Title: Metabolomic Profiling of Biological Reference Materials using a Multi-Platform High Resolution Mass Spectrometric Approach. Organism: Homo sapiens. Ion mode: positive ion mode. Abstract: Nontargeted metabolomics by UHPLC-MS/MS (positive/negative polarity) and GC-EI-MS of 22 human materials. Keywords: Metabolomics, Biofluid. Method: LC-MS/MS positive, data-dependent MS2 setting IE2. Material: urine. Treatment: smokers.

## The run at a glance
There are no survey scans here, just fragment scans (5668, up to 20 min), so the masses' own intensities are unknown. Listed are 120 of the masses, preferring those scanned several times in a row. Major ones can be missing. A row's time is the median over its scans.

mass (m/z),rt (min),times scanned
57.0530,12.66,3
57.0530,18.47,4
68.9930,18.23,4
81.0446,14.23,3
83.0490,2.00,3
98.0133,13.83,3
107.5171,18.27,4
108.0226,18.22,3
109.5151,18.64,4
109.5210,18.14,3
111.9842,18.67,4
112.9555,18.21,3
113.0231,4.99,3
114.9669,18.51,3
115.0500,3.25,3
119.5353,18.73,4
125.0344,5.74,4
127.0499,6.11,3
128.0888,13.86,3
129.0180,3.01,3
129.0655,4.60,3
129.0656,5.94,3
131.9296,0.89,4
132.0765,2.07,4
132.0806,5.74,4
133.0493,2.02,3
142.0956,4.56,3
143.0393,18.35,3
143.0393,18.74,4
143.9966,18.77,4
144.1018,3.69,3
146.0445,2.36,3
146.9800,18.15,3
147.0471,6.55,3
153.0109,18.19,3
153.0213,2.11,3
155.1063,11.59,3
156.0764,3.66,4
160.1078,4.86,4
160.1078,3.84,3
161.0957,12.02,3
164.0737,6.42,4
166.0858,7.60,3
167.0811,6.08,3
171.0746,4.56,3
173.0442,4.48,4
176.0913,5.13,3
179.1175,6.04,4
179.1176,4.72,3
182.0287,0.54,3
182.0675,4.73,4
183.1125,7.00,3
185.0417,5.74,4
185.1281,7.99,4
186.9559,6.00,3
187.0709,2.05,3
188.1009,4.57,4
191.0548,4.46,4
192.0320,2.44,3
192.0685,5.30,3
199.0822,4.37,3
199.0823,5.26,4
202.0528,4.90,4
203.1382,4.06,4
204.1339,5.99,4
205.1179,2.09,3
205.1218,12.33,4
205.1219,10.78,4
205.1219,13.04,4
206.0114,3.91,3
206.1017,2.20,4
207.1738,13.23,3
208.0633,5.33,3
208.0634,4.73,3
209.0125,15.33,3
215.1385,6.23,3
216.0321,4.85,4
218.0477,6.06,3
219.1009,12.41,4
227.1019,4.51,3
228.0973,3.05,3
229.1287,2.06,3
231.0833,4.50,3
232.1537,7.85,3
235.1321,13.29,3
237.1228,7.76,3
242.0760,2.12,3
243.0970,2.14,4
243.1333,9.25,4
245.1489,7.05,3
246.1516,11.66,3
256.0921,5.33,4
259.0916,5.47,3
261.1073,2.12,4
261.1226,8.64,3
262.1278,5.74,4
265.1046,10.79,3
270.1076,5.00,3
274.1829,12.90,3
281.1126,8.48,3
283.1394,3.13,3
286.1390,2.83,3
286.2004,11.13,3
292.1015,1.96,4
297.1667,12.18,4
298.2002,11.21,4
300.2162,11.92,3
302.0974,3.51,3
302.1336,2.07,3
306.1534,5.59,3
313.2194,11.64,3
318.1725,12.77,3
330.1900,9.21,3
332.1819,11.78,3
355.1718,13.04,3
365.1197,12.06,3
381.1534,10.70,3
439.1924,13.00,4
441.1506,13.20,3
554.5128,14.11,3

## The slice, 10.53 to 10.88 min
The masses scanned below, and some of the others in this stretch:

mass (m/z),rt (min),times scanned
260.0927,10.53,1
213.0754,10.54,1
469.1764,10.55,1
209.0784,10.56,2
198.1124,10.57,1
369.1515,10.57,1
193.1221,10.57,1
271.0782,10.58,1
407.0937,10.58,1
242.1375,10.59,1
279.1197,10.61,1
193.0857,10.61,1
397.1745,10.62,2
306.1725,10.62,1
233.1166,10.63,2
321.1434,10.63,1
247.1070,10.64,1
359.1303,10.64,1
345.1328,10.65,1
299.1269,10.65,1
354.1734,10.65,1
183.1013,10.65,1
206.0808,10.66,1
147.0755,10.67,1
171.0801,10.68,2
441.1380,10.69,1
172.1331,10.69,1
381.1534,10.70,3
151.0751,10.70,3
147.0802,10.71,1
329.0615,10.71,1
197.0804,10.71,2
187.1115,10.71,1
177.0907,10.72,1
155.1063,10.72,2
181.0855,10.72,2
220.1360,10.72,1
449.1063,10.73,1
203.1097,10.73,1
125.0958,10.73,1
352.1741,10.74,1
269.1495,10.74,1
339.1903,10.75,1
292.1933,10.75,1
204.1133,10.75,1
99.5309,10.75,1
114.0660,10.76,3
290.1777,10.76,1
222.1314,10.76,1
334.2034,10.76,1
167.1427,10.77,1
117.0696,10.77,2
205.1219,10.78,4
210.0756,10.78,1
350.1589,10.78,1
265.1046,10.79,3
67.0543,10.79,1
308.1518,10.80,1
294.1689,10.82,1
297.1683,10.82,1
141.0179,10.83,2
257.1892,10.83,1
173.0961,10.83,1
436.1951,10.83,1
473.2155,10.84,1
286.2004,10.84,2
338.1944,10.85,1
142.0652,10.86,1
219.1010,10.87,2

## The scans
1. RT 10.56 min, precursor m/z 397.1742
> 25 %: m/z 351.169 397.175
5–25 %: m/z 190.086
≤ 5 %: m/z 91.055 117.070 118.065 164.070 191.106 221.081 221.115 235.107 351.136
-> C22H24N2O5, [M+H]+: Benazeprilat or an isomer (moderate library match). O=C(O)CN1C(=O)C(NC(CCc2ccccc2)C(=O)O)CCc2ccccc21.
Peaks:
91.055 C7H7+
117.070 C9H9+
118.065 C8H8N+
164.070 C9H10NO2+
190.086 C11H12NO2+
351.169 C21H23N2O3+ (CH2O2 lost)
397.175 precursor

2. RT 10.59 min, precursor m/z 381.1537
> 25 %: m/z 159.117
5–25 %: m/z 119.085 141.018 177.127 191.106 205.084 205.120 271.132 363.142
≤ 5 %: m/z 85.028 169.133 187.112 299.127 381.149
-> Composition C19H25O8+; not identified further.
Peaks:
85.028 C4H5O2+
119.085 C9H11+
141.018 C6H5O4+
159.117 C12H15+
177.127 C12H17O+
191.106 C12H15O2+
271.132 C17H19O3+
299.127 C18H19O4+

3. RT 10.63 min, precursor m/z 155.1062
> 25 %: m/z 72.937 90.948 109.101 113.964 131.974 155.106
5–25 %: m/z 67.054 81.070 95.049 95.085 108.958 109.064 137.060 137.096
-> C9H15O2+; most likely C9H14O2 as [M+H]+. No structure assigned. Much of the strong signal is not assigned to this ion.

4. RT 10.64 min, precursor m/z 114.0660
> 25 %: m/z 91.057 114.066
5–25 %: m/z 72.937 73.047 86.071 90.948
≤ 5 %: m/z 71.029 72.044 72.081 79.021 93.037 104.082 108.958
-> Best ion formula, uncertain: C4H8N3O+. The call may need more than this one scan.

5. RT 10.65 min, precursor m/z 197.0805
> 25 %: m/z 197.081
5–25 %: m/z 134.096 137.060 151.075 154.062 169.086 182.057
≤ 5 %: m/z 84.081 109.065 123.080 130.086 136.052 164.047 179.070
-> C10H13O4+; most likely C10H12O4 as [M+H]+. No structure assigned.
Peaks:
109.065 C7H9O+ (C3H4O3 lost)
123.080 C8H11O+ (C2H2O3 lost)
137.060 C8H9O2+ (C2H4O2 lost)
151.075 C9H11O2+ (CH2O2 lost)
154.062 C8H10O3+•
169.086 C9H13O3+ (CO lost)
179.070 C10H11O3+ (H2O lost)
182.057 C9H10O4+•
197.081 precursor
Possible structures for C10H12O4 [M+H]+ (probability):
2,6-dimethoxy-3,5-dimethylcyclohexa-2,5-diene-1,4-dione, COC1=C(C)C(=O)C(C)=C(OC)C1=O (0.07)
Aurantiogliocladin, COC1=C(OC)C(=O)C(C)=C(C)C1=O (0.05)
4,5-dimethoxy-3,6-dimethylcyclohexa-3,5-diene-1,2-dione, COC1=C(C)C(=O)C(=O)C(C)=C1OC (0.04)
none of these (0.84)

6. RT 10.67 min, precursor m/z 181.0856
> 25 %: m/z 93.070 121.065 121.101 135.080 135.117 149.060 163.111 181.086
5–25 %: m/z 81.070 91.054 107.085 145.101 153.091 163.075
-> Composition C10H13O3+; not identified further.
Peaks:
81.070 C6H9+
91.054 C7H7+ (C3H6O3 lost)
93.070 C7H9+ (C3H4O3 lost)
107.085 C8H11+ (C2H2O3 lost)
121.065 C8H9O+ (C2H4O2 lost)
135.080 C9H11O+ (CH2O2 lost)
149.060 C9H9O2+ (CH4O lost)
153.091 C9H13O2+ (CO lost)
163.075 C10H11O2+ (H2O lost)
181.086 precursor

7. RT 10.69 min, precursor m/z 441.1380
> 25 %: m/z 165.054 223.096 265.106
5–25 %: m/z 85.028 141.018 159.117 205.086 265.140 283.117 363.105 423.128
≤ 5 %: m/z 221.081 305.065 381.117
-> Comes out with scan 1, and the two masses fit one molecule, C22H24N2O5, as [M+H]+ there and [M+2Na-H]+ here. Going by this scan only: Composition C20H25O11+; not identified further.
Peaks:
85.028 C4H5O2+
141.018 C6H5O4+
159.117 C12H15+
165.054 C9H9O3+
205.086 C12H13O3+
221.081 C12H13O4+
223.096 C12H15O4+
265.106 C14H17O5+
283.117 C14H19O6+
305.065 C15H13O7+
381.117 C18H21O9+ (C2H4O2 lost)
423.128 C20H23O10+ (H2O lost)

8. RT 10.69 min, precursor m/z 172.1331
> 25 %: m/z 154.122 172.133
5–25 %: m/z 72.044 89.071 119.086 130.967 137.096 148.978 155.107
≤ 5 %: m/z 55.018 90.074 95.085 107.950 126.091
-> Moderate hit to gabapentin, NCC1(CC(=O)O)CCCCC1; C9H17NO2 as [M+H]+. The formula is firmer than the structure. (Organic acids and derivatives > Carboxylic acids and derivatives).
Peaks:
55.018 C3H3O+
95.085 C7H11+ (C2H7NO2 lost)
119.086 C9H11+ (2 H2O + NH3 lost)
137.096 C9H13O+ (H2O + NH3 lost)
154.122 C9H16NO+ (H2O lost)
155.107 C9H15O2+ (NH3 lost)
172.133 precursor

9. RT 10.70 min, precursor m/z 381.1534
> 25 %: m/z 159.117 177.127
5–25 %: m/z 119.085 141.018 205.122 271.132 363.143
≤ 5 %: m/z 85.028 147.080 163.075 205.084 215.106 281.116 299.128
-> Composition C19H25O8+; not identified further.
Peaks:
119.085 C9H11+
141.018 C6H5O4+
159.117 C12H15+
177.127 C12H17O+
205.122 C13H17O2+
271.132 C17H19O3+
363.143 C19H23O7+ (H2O lost)

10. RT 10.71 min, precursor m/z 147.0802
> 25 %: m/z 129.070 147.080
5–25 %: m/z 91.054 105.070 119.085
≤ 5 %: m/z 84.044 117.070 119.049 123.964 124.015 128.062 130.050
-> Composition C10H11O+; not identified further. A better scan would help confirm this.
Peaks:
91.054 C7H7+ (C3H4O lost)
105.070 C8H9+ (C2H2O lost)
119.049 C8H7O+ (C2H4 lost)
119.085 C9H11+ (CO lost)
129.070 C10H9+ (H2O lost)
147.080 precursor

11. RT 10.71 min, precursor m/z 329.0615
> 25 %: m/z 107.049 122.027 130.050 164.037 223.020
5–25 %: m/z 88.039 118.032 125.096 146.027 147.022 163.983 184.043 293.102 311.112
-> C13H17N2O4S2+; most likely C13H16N2O4S2 as [M+H]+. No structure assigned. Likely class: Carboxylic acids and derivatives.
Peaks:
88.039 C3H6NO2+
107.049 C7H7O+
118.032 C4H8NOS+
122.027 C3H8NO2S+
125.096 C8H13O+
130.050 C5H8NO3+
146.027 C5H8NO2S+
163.983 C4H6NO2S2+
164.037 C5H10NO3S+
184.043 C8H10NO2S+
223.020 C6H11N2O3S2+

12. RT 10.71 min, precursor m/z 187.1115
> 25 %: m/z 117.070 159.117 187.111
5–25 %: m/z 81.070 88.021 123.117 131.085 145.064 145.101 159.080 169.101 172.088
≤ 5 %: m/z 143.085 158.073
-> Composition C13H15O+; not identified further.
Peaks:
81.070 C6H9+
117.070 C9H9+ (C4H6O lost)
131.085 C10H11+ (C3H4O lost)
143.085 C11H11+ (C2H4O lost)
145.064 C10H9O+ (C3H6 lost)
145.101 C11H13+ (C2H2O lost)
159.080 C11H11O+ (C2H4 lost)
159.117 C12H15+ (CO lost)
169.101 C13H13+ (H2O lost)
172.088 C12H12O+•
187.111 precursor

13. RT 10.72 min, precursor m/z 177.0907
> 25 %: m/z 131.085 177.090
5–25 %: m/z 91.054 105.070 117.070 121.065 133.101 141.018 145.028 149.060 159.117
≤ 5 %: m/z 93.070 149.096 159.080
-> Composition C11H13O2+; not identified further.
Peaks:
91.054 C7H7+ (C4H6O2 lost)
105.070 C8H9+ (C3H4O2 lost)
117.070 C9H9+ (C2H4O2 lost)
121.065 C8H9O+ (C3H4O lost)
131.085 C10H11+ (CH2O2 lost)
133.101 C10H13+ (CO2 lost)
149.060 C9H9O2+ (C2H4 lost)
149.096 C10H13O+ (CO lost)
159.080 C11H11O+ (H2O lost)
177.090 precursor

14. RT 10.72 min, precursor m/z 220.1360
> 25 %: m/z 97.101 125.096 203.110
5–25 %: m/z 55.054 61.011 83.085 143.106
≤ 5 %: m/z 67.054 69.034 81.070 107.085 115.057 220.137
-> Composition C10H22NO2S+; not identified further.
Peaks:
55.054 C4H7+
61.011 C2H5S+
83.085 C6H11+
97.101 C7H13+
125.096 C8H13O+
143.106 C8H15O2+ (C2H7NS lost)
203.110 C10H19O2S+ (NH3 lost)
220.137 precursor

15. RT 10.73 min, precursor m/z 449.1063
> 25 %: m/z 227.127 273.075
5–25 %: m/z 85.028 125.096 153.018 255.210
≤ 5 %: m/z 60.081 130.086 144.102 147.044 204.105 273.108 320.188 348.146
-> Composition C21H21O11+; not identified further.
Peaks:
85.028 C4H5O2+
125.096 C8H13O+
153.018 C7H5O4+
273.075 C15H13O5+

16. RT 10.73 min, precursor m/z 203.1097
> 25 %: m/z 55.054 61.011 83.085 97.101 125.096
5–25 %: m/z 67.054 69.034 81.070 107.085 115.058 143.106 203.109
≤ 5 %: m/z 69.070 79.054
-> Composition C10H19O2S+; not identified further.
Peaks:
55.054 C4H7+
61.011 C2H5S+
67.054 C5H7+
69.034 C4H5O+
69.070 C5H9+
79.054 C6H7+
81.070 C6H9+
83.085 C6H11+
97.101 C7H13+
107.085 C8H11+
115.058 C6H11S+ (C4H8O2 lost)
125.096 C8H13O+ (C2H6OS lost)
143.106 C8H15O2+ (C2H4S lost)
203.109 precursor

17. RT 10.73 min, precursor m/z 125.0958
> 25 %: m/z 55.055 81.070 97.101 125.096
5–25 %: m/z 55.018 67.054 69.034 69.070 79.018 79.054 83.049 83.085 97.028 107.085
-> Composition C8H13O+; not identified further.
Peaks:
55.018 C3H3O+ (C5H10 lost)
55.055 C4H7+ (C4H6O lost)
67.054 C5H7+ (C3H6O lost)
69.034 C4H5O+ (C4H8 lost)
69.070 C5H9+ (C3H4O lost)
79.054 C6H7+ (C2H6O lost)
81.070 C6H9+ (C2H4O lost)
83.049 C5H7O+ (C3H6 lost)
83.085 C6H11+ (C2H2O lost)
97.101 C7H13+ (CO lost)
107.085 C8H11+ (H2O lost)
125.096 precursor

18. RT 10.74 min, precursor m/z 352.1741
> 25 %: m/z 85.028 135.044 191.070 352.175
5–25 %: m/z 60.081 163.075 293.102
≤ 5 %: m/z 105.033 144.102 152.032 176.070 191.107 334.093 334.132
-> C18H26NO6+; most likely C18H25NO6 as [M+H]+. No structure assigned.
Peaks:
60.081 C3H10N+
85.028 C4H5O2+
105.033 C7H5O+
135.044 C8H7O2+
144.102 C7H14NO2+
163.075 C10H11O2+
191.070 C11H11O3+
293.102 C15H17O6+ (C3H9N lost)
352.175 precursor
Possible structures for C18H25NO6 [M+H]+ (probability):
COc1ccc(C(=O)CCC(=O)OC(CC(=O)[O-])C[N+](C)(C)C)cc1 (in silico) (0.09)
COc1cccc(C(=O)CCC(=O)OC(CC(=O)[O-])C[N+](C)(C)C)c1 (in silico) (0.04)
none of these (0.87)

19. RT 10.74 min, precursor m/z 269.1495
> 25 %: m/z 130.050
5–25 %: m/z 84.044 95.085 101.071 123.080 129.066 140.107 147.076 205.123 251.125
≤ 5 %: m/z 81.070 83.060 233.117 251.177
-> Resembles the [M+H]+ spectrum of a known compound (CCCCC=CC(=O)NC(CCC(N)=O)C(=O)O, m/z 257.1496); the precursor differs by +C. Formula C13H20N2O4, [M+H]+. The link is tentative.
Peaks:
81.070 C6H9+
83.060 C4H7N2+
84.044 C4H6NO+
95.085 C7H11+
101.071 C4H9N2O+
123.080 C8H11O+
129.066 C5H9N2O2+
130.050 C5H8NO3+
140.107 C8H14NO+
147.076 C5H11N2O3+

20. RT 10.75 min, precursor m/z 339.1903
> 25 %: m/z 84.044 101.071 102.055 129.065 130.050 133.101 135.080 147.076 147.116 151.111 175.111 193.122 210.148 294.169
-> C17H27N2O5+; most likely C17H26N2O5 as [M+H]+. No structure assigned. Likely class: Carboxylic acids and derivatives.
Peaks:
84.044 C4H6NO+
101.071 C4H9N2O+
102.055 C4H8NO2+
129.065 C5H9N2O2+
130.050 C5H8NO3+
133.101 C10H13+
135.080 C9H11O+
147.076 C5H11N2O3+
147.116 C11H15+
151.111 C10H15O+
175.111 C12H15O+
193.122 C12H17O2+
210.148 C12H20NO2+
294.169 C16H24NO4+ (CH3NO lost)

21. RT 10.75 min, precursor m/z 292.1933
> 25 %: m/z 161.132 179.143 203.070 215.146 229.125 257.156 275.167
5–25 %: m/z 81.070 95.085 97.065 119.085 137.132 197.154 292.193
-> C14H30NO3S+; most likely C14H26O3S as [M+NH4]+. No structure assigned.
Peaks:
81.070 C6H9+
95.085 C7H11+
97.065 C6H9O+
119.085 C9H11+
137.132 C10H17+
161.132 C12H17+
179.143 C12H19O+
197.154 C12H21O2+
215.146 C12H23OS+ (C2H7NO2 lost)
229.125 C12H21O2S+
257.156 C14H25O2S+ (H2O + NH3 lost)
275.167 C14H27O3S+ (NH3 lost)
292.193 precursor

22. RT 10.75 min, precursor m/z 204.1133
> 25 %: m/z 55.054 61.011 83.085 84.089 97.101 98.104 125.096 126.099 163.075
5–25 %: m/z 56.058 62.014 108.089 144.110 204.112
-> Composition C10H19O2S+; not identified further. The selected precursor is its M+1 isotope peak.

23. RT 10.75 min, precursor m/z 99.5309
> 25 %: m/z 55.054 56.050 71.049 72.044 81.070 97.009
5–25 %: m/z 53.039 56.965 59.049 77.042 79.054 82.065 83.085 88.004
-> No formula scored well. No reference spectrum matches.

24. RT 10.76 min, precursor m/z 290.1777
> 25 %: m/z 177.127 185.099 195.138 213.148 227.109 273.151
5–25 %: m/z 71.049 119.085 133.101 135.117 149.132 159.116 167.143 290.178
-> Best ion formula, uncertain: C14H28NO3S+.
Peaks:
71.049 C4H7O+
119.085 C9H11+
133.101 C10H13+
135.117 C10H15+
149.132 C11H17+
159.116 C12H15+
167.143 C11H19O+
177.127 C12H17O+
185.099 C10H17OS+
195.138 C12H19O2+
213.148 C12H21O3+ (C2H7NS lost)
227.109 C12H19O2S+
273.151 C14H25O3S+ (NH3 lost)
290.178 precursor

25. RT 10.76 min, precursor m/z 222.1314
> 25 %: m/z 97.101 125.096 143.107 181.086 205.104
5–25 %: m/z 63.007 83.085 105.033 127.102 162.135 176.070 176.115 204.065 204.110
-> Precursor loses NH3 to 205.104. By mass alone: 97.101 C7H13+, 83.085 C6H11+. No formula scored well. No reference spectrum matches.

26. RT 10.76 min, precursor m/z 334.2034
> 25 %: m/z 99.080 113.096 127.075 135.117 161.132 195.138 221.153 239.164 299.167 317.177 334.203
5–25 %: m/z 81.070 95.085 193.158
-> Best ion formula, uncertain: C16H32NO4S+.
Peaks:
81.070 C6H9+
95.085 C7H11+
99.080 C6H11O+
113.096 C7H13O+
127.075 C7H11O2+
135.117 C10H15+
161.132 C12H17+
193.158 C13H21O+
195.138 C12H19O2+
221.153 C14H21O2+
239.164 C14H23O3+
299.167 C16H27O3S+ (H2O + NH3 lost)
317.177 C16H29O4S+ (NH3 lost)
334.203 precursor

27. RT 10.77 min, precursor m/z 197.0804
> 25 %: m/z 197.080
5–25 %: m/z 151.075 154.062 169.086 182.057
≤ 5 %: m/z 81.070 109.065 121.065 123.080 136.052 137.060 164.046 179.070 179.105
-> C10H13O4+; most likely C10H12O4 as [M+H]+. No structure assigned.
Peaks:
109.065 C7H9O+ (C3H4O3 lost)
123.080 C8H11O+ (C2H2O3 lost)
137.060 C8H9O2+ (C2H4O2 lost)
151.075 C9H11O2+ (CH2O2 lost)
154.062 C8H10O3+•
169.086 C9H13O3+ (CO lost)
179.070 C10H11O3+ (H2O lost)
182.057 C9H10O4+•
197.080 precursor
Possible structures for C10H12O4 [M+H]+ (probability):
2,6-dimethoxy-3,5-dimethylcyclohexa-2,5-diene-1,4-dione, COC1=C(C)C(=O)C(C)=C(OC)C1=O (0.07)
Aurantiogliocladin, COC1=C(OC)C(=O)C(C)=C(C)C1=O (0.05)
4,5-dimethoxy-3,6-dimethylcyclohexa-3,5-diene-1,2-dione, COC1=C(C)C(=O)C(=O)C(C)=C1OC (0.04)
none of these (0.84)

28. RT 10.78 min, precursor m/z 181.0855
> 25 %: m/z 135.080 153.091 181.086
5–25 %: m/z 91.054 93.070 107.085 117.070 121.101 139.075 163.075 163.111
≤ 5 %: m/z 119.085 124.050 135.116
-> Composition C10H13O3+; not identified further.
Peaks:
91.054 C7H7+ (C3H6O3 lost)
93.070 C7H9+ (C3H4O3 lost)
107.085 C8H11+ (C2H2O3 lost)
117.070 C9H9+ (CH2O2 + H2O lost)
119.085 C9H11+ (CH2O3 lost)
135.080 C9H11O+ (CH2O2 lost)
139.075 C8H11O2+ (C2H2O lost)
153.091 C9H13O2+ (CO lost)
163.075 C10H11O2+ (H2O lost)
181.086 precursor

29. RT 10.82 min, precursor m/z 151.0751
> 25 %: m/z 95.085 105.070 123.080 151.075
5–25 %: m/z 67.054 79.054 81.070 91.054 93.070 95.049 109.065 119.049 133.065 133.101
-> Composition C9H11O2+; not identified further. May be an in-source fragment.
Peaks:
67.054 C5H7+ (C4H4O2 lost)
79.054 C6H7+ (C3H4O2 lost)
81.070 C6H9+ (C3H2O2 lost)
91.054 C7H7+ (C2H4O2 lost)
93.070 C7H9+ (C2H2O2 lost)
95.049 C6H7O+ (C3H4O lost)
95.085 C7H11+ (C2O2 lost)
105.070 C8H9+ (CH2O2 lost)
109.065 C7H9O+ (C2H2O lost)
119.049 C8H7O+ (CH4O lost)
123.080 C8H11O+ (CO lost)
133.065 C9H9O+ (H2O lost)
151.075 precursor

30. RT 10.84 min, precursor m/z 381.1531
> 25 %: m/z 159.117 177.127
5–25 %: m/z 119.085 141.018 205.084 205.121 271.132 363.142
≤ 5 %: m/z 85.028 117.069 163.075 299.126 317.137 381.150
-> Composition C19H25O8+; not identified further.
Peaks:
85.028 C4H5O2+
119.085 C9H11+
141.018 C6H5O4+
159.117 C12H15+
177.127 C12H17O+
205.121 C13H17O2+
271.132 C17H19O3+
363.142 C19H23O7+ (H2O lost)
381.150 precursor

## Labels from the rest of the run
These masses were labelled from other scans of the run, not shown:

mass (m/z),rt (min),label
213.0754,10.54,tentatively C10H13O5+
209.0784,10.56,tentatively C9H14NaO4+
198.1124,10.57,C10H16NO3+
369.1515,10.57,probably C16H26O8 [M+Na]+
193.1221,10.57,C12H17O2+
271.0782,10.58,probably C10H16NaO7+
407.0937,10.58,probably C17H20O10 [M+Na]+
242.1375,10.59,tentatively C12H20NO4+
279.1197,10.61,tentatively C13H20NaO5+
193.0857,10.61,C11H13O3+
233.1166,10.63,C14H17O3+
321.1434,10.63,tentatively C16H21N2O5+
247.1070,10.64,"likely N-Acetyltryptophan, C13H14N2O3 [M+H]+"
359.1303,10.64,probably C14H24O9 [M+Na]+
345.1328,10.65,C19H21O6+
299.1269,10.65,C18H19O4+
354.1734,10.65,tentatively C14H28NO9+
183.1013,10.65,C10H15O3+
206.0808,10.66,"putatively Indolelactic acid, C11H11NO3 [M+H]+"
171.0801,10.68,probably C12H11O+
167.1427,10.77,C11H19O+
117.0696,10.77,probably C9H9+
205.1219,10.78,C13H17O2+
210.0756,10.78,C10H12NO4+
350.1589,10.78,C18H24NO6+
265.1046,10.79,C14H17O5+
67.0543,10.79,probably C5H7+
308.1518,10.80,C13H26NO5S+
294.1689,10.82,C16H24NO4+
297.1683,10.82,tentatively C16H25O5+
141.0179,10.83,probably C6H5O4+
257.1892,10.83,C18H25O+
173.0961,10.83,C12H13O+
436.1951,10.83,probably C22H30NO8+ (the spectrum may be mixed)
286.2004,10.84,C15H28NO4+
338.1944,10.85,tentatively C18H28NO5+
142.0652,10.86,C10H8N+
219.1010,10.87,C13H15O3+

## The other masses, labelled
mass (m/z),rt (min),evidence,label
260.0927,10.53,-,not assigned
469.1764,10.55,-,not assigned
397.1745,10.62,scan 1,"tentatively Benazeprilat or an isomer, C22H24N2O5 [M+H]+"
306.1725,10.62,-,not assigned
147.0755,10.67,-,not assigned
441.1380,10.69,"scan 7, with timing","C20H25O11+, though it may just be [M+2Na-H]+ of the molecule that gives 397.1745 (tentatively Benazeprilat or an isomer)"
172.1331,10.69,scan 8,"tentatively gabapentin or an isomer, C9H17NO2 [M+H]+"
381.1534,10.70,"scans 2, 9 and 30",C19H25O8+
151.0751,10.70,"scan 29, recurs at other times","C9H11O2+ (perhaps background, or a peak's tail)"
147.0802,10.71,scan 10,probably C10H11O+
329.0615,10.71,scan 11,probably C13H16N2O4S2 [M+H]+
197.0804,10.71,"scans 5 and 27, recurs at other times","probably C10H12O4 [M+H]+ (perhaps background, or a peak's tail)"
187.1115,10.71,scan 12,C13H15O+
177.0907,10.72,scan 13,C11H13O2+
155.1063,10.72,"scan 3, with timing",probably [M+H-NH3]+ of the molecule that gives 172.1331 (tentatively gabapentin or an isomer)
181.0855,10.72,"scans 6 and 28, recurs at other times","C10H13O3+ (perhaps background, or a peak's tail)"
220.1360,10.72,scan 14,C10H22NO2S+
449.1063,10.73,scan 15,C21H21O11+
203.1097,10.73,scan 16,C10H19O2S+
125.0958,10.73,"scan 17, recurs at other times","C8H13O+ (perhaps background, or a peak's tail)"
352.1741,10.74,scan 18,probably C18H25NO6 [M+H]+
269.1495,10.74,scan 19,probably C13H20N2O4 [M+H]+
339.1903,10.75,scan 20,probably C17H26N2O5 [M+H]+
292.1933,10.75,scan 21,probably C14H26O3S [M+NH4]+
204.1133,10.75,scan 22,perhaps an isotope peak of C10H19O2S+
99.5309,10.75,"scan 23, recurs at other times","not assigned (perhaps background, or a peak's tail)"
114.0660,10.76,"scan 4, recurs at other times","tentatively C4H8N3O+ (perhaps background, or a peak's tail)"
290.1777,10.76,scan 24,tentatively C14H28NO3S+
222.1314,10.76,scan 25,not assigned
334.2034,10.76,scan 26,tentatively C16H32NO4S+
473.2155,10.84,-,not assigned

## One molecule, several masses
- At 10.69 min, 2 masses probably come from one molecule, tentatively gabapentin or an isomer (C9H17NO2): 172.1331 [M+H]+ and 155.1063 [M+H-NH3]+.